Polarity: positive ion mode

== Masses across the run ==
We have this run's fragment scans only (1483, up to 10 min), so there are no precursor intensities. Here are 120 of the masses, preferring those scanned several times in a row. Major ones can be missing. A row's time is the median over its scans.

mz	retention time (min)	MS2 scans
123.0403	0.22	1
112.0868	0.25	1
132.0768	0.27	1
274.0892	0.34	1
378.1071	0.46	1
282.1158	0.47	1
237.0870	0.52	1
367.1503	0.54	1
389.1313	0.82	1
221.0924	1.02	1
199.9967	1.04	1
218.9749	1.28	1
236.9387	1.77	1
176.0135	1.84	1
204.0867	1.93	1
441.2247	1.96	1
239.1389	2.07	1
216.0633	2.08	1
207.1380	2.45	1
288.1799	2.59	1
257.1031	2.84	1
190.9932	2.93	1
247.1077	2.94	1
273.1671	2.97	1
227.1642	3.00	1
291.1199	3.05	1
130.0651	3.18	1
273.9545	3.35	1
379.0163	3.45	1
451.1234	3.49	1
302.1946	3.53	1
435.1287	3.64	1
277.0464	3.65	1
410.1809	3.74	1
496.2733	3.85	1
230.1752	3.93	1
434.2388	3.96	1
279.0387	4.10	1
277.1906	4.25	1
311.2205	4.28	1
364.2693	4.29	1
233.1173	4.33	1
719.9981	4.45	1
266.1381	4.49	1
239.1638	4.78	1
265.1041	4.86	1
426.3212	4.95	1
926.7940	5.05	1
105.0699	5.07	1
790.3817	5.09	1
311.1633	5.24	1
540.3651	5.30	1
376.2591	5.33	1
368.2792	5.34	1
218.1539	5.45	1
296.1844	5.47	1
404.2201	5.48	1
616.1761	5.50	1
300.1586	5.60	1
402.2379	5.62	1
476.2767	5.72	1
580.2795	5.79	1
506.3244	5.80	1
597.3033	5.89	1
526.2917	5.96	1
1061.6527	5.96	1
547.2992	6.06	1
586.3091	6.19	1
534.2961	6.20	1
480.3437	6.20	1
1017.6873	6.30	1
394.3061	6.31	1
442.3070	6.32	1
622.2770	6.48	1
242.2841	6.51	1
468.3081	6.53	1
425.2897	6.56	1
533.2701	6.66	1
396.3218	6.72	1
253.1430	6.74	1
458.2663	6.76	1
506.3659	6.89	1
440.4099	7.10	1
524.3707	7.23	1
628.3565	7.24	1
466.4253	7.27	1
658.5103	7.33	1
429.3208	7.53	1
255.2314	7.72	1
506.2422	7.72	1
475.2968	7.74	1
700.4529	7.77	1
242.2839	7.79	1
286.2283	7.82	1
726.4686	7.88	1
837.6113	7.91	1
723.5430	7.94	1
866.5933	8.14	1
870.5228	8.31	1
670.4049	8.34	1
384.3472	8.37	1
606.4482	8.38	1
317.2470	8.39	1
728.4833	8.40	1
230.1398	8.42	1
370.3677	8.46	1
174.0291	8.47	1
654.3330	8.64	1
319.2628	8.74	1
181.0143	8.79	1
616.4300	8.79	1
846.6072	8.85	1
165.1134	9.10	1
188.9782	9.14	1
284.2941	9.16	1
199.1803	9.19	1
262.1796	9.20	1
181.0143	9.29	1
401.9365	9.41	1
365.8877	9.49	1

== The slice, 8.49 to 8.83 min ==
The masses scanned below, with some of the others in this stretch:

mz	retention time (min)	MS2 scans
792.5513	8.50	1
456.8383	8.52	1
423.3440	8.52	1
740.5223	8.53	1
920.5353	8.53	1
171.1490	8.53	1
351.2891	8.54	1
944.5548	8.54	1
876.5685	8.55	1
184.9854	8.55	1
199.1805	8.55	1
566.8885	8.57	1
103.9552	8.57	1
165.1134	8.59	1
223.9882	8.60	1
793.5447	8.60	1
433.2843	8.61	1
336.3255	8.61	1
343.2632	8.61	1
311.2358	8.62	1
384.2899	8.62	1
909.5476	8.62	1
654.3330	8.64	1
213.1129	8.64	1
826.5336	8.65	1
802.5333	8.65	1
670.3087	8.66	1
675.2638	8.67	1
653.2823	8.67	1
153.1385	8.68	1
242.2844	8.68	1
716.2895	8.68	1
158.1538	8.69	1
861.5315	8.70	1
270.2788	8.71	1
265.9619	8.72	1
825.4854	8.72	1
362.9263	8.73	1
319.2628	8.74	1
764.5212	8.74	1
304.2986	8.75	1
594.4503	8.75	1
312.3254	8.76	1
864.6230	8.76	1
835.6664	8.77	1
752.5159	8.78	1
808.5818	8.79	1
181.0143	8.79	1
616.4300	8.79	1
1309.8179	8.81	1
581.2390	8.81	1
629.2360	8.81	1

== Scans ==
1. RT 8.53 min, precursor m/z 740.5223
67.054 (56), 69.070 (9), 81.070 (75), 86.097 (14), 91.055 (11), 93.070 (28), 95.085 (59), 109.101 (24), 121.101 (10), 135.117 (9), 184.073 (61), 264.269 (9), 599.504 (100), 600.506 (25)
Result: Assigned ions: 599.504 C39H67O4+, 184.073 C5H15NO4P+, 81.070 C6H9+. Ion formula C41H75NO8P+; adduct and structure open. Likely class: Glycerophospholipids.

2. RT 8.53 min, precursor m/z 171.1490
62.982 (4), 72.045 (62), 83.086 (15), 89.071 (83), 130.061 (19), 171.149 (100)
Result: Peaks explained: 89.071 C3H9N2O+, 83.086 C6H11+, 72.045 C3H6NO+. Ion C9H19N2O+, likely [M+H]+ of C9H18N2O; structure open.

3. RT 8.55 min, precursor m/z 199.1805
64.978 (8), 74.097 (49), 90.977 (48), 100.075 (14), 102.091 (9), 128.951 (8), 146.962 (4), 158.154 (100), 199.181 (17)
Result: Assigned ions: 158.154 C9H20NO+, 102.091 C5H12NO+, 100.075 C5H10NO+, 74.097 C4H12N+. Tentative composition C11H23N2O+.

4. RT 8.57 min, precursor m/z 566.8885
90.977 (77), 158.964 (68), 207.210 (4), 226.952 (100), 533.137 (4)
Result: Likely salt cluster ion.

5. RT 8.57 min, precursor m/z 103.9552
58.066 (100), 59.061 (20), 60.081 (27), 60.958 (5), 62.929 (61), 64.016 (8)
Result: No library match. No confident formula.

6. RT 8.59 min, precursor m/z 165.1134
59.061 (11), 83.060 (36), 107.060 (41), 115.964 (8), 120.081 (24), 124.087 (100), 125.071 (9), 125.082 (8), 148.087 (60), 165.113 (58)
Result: Assigned ions: 148.087 C8H10N3+, 124.087 C6H10N3+, 107.060 C6H7N2+, 83.060 C4H7N2+. Ion formula C8H13N4+; adduct and structure open.

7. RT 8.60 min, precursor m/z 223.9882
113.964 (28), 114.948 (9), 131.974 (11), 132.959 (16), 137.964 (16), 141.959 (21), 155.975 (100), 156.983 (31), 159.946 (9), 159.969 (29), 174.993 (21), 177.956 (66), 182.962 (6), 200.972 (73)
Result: Likely inorganic or metal-containing ion.

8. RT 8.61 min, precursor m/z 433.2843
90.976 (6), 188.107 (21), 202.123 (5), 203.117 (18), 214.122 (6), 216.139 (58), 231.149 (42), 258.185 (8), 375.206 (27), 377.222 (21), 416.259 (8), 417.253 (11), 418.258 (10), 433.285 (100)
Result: Fragment formulas: 377.222 C24H29N2O2+, 375.206 C24H27N2O2+, 231.149 C14H19N2O+, 188.107 C12H14NO+. Ion formula C28H37N2O2+; adduct and structure open. Likely class: Quinolines and derivatives.

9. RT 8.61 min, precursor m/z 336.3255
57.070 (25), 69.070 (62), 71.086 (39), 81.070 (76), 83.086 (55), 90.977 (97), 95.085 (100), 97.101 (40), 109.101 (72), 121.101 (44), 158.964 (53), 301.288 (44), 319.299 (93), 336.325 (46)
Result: Assigned product ions: 319.299 C22H39O+, 95.085 C7H11+, 81.070 C6H9+. A weak lead: FA 22:2 amide, C22H41NO, [M+H]+.

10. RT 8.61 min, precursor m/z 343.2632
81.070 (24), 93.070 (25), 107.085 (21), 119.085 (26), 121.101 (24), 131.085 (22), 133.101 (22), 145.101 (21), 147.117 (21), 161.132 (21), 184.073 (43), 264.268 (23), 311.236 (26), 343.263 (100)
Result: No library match. No confident formula. Mass differences fit CH4O to 311.236. Low-mass fragments fit 133.101 C10H13+, 121.101 C9H13+, 119.085 C9H11+, 93.070 C7H9+, 81.070 C6H9+.

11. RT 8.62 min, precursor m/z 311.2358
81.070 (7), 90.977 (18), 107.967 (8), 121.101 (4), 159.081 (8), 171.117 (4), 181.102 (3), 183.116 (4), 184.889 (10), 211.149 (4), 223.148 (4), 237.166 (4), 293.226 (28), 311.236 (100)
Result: A weak lead: FA 22:6, C22H32O2, [M+H-H2O]+. A better scan would help confirm this.

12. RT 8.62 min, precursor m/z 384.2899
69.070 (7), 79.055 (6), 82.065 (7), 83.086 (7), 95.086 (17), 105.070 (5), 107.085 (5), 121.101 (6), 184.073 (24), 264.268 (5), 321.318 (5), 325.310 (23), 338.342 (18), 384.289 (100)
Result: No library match. No confident formula. Low-mass fragments fit 95.086 C7H11+, 83.086 C6H11+, 82.065 C5H8N+, 79.055 C6H7+, 69.070 C5H9+.

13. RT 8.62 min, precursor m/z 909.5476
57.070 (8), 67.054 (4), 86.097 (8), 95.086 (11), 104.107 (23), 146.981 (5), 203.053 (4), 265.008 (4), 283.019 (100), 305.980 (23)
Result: A weak lead: PI 38:4, C47H83O13P, [M+Na]+. Another ion of the same compound would help confirm this.

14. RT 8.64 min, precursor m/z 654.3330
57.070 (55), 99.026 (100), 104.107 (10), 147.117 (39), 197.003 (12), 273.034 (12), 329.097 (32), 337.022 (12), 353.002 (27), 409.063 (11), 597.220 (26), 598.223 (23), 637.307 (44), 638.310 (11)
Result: Tentative composition C33H54NO8P2+. A better scan would help confirm this.

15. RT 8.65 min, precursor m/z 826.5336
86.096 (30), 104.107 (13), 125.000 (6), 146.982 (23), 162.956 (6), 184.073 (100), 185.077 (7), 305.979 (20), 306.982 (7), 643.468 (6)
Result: Tentative composition C46H78NNaO8P+. Likely class: Glycerophospholipids. Another ion of the same compound would help confirm this.

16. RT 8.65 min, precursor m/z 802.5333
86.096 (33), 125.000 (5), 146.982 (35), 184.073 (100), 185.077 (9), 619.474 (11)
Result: Peaks explained: 619.474 C41H63O4+, 146.982 C2H5NaO4P+, 86.096 C5H12N+. Tentative composition C44H78NNaO8P+. Likely class: Glycerophospholipids.

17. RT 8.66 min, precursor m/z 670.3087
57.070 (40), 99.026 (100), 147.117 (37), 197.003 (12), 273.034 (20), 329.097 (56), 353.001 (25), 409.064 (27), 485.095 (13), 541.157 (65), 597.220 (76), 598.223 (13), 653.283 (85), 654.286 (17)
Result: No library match. No confident formula. Mass differences fit NH3 to 653.283. Low-mass fragments fit 147.117 C11H15+, 57.070 C4H9+.

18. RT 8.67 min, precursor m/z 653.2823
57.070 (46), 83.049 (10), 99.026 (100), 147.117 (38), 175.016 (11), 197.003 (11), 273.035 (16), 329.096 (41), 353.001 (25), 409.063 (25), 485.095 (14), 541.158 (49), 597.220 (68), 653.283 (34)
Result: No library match. No confident formula. Mass differences fit C4H8 to 597.220. Low-mass fragments fit 147.117 C11H15+, 83.049 C5H7O+, 57.070 C4H9+.

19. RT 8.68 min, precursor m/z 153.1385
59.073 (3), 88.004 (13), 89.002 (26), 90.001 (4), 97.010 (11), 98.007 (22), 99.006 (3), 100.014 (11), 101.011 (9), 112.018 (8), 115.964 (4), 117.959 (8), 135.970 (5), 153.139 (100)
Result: Tentative composition C9H17N2+. A better scan would help confirm this.

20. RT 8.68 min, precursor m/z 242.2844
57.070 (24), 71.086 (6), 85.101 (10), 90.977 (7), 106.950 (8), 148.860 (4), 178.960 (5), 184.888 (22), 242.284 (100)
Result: Assigned product ions: 85.101 C6H13+, 71.086 C5H11+, 57.070 C4H9+. Ion formula C16H36N+; adduct and structure open.

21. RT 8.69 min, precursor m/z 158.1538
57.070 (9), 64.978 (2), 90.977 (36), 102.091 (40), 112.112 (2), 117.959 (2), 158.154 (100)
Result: Assigned product ions: 112.112 C7H14N+, 102.091 C5H12NO+, 57.070 C4H9+. Ion C9H20NO+, likely [M+H]+ of C9H19NO; structure open.

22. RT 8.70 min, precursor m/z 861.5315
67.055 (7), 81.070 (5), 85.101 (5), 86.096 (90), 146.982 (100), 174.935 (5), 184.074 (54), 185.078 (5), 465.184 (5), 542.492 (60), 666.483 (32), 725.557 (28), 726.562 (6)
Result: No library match. No confident formula. Low-mass fragments fit 86.096 C5H12N+, 67.055 C5H7+.

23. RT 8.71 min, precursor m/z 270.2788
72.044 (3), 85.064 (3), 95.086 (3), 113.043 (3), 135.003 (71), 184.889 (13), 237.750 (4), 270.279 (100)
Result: Tentative composition C17H36NO+. A better scan would help confirm this.

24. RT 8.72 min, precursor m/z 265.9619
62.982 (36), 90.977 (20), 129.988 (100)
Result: Likely inorganic or metal-containing ion.

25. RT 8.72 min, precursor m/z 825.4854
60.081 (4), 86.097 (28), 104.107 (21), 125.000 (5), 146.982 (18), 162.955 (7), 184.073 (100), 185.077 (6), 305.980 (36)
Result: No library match. No confident formula. Low-mass fragments fit 104.107 C5H14NO+, 86.097 C5H12N+. Possible markers: 104.107 (choline).

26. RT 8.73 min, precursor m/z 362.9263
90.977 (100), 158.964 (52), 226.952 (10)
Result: Likely salt cluster ion.

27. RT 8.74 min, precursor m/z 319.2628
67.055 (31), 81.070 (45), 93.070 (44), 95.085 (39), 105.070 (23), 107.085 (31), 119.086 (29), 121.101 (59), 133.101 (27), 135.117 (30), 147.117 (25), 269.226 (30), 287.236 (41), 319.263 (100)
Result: Fragment formulas: 287.236 C20H31O+, 121.101 C9H13+, 93.070 C7H9+, 81.070 C6H9+. A weak lead: FA 20:3;O methyl ester, C21H36O3, [M+H-H2O]+.

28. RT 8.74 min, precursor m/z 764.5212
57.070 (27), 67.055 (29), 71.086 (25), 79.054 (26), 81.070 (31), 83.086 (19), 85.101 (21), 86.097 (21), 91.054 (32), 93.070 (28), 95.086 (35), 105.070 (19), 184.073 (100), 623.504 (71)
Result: Assigned product ions: 184.073 C5H15NO4P+, 95.086 C7H11+, 91.054 C7H7+, 81.070 C6H9+. Ion formula C43H75NO8P+; adduct and structure open. Likely class: Glycerophospholipids.

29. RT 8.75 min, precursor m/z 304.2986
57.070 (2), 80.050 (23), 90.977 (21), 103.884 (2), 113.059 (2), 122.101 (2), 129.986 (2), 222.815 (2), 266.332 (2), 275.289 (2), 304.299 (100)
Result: Ion formula C21H38N+; adduct and structure open. A better scan would help confirm this.

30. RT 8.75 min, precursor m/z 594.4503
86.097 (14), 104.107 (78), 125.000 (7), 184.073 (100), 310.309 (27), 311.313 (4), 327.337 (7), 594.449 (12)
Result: Assigned ions: 310.309 C20H40NO+, 184.073 C5H15NO4P+, 125.000 C2H6O4P+, 104.107 C5H14NO+, 86.097 C5H12N+. Lipid: LPC 23:0 (C31H64NO7P, [M+H]+).

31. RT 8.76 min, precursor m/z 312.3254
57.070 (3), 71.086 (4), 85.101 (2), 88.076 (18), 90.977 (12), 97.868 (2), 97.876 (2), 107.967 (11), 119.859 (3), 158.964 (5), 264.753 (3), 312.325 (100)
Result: Tentative composition C20H42NO+.

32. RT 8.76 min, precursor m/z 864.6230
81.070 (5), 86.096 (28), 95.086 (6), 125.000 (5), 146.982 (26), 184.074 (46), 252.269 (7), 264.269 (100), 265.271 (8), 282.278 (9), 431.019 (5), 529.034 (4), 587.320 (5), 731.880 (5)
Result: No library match. No confident formula. Low-mass fragments fit 95.086 C7H11+, 86.096 C5H12N+.

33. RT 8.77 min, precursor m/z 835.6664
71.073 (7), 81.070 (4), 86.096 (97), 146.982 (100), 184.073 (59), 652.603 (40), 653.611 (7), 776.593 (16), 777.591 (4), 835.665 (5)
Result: Assigned product ions: 777.591 C43H83N2NaO6P+, 776.593 C44H84NNaO6P+, 146.982 C2H5NaO4P+, 86.096 C5H12N+, 81.070 C6H9+. Ion C47H93N2NaO6P+, likely [M+Na]+ of C47H93N2O6P; structure open. Likely class: Sphingolipids.

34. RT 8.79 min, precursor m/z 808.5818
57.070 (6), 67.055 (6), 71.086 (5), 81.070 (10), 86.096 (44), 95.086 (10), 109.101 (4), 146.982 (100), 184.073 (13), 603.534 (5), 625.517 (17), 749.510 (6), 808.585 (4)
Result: Assigned ions: 146.982 C2H5NaO4P+, 86.096 C5H12N+. Ion C44H84NNaO8P+, likely [M+Na]+ of C44H84NO8P; structure open. Likely class: Glycerophospholipids.

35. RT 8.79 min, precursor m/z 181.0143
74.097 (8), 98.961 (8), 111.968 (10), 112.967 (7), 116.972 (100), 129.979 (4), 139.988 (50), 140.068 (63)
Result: Likely inorganic or metal-containing ion.

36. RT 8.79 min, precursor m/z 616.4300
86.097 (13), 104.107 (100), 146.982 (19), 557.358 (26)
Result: Comes out with scan 30, and together they fit one molecule, C31H64NO7P, as [M+H]+ there and [M+Na]+ here. The ion is then C31H64NNaO7P+.

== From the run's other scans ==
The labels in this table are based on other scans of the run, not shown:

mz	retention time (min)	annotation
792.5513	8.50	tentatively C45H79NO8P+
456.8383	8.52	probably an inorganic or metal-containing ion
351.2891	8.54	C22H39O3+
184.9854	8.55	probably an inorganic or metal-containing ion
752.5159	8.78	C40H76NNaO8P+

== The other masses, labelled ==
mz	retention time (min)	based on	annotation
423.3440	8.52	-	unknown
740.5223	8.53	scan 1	C41H75NO8P+
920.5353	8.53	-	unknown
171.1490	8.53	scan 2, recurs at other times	probably C9H18N2O [M+H]+ (perhaps background, or a peak's tail)
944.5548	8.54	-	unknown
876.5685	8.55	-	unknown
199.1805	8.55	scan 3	tentatively C11H23N2O+
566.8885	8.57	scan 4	probably a salt cluster ion
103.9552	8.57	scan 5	unknown
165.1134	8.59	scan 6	C8H13N4+
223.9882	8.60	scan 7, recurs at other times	probably an inorganic or metal-containing ion (perhaps background, or a peak's tail)
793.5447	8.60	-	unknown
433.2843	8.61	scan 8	C28H37N2O2+
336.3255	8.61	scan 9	tentatively FA 22:2 amide, C22H41NO [M+H]+, usually a lab contaminant
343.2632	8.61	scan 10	unknown
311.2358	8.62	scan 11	tentatively FA 22:6, C22H32O2 [M+H-H2O]+
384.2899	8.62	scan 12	unknown
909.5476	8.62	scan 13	tentatively PI 38:4, C47H83O13P [M+Na]+
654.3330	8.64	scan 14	tentatively C33H54NO8P2+
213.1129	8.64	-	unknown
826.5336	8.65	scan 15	tentatively C46H78NNaO8P+
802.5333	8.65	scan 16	tentatively C44H78NNaO8P+
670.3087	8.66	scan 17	unknown
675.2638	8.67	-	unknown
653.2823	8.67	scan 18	unknown
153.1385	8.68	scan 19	tentatively C9H17N2+
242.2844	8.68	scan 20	probably C16H36N+
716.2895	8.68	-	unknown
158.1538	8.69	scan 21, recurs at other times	probably C9H19NO [M+H]+ (perhaps background, or a peak's tail)
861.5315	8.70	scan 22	unknown
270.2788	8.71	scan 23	tentatively C17H36NO+
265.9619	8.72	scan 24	probably an inorganic or metal-containing ion
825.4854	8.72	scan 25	unknown
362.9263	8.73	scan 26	probably a salt cluster ion
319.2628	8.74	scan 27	tentatively FA 20:3;O methyl ester, C21H36O3 [M+H-H2O]+
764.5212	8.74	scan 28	C43H75NO8P+
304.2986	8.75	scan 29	probably C21H38N+
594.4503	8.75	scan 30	LPC 23:0, C31H64NO7P [M+H]+
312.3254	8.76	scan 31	tentatively C20H42NO+
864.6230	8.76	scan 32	unknown
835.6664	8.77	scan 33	probably C47H93N2O6P [M+Na]+
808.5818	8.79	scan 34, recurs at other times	probably C44H84NO8P [M+Na]+ (perhaps background, or a peak's tail)
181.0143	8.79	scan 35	probably an inorganic or metal-containing ion
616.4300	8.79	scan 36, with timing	probably [M+Na]+ of the molecule that gives 594.4503 (LPC 23:0)
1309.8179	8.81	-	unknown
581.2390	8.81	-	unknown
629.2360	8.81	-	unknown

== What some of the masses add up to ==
- At 8.75 min, 2 masses probably come from one molecule, LPC 23:0 (C31H64NO7P): 594.4503 [M+H]+ and 616.4300 [M+Na]+.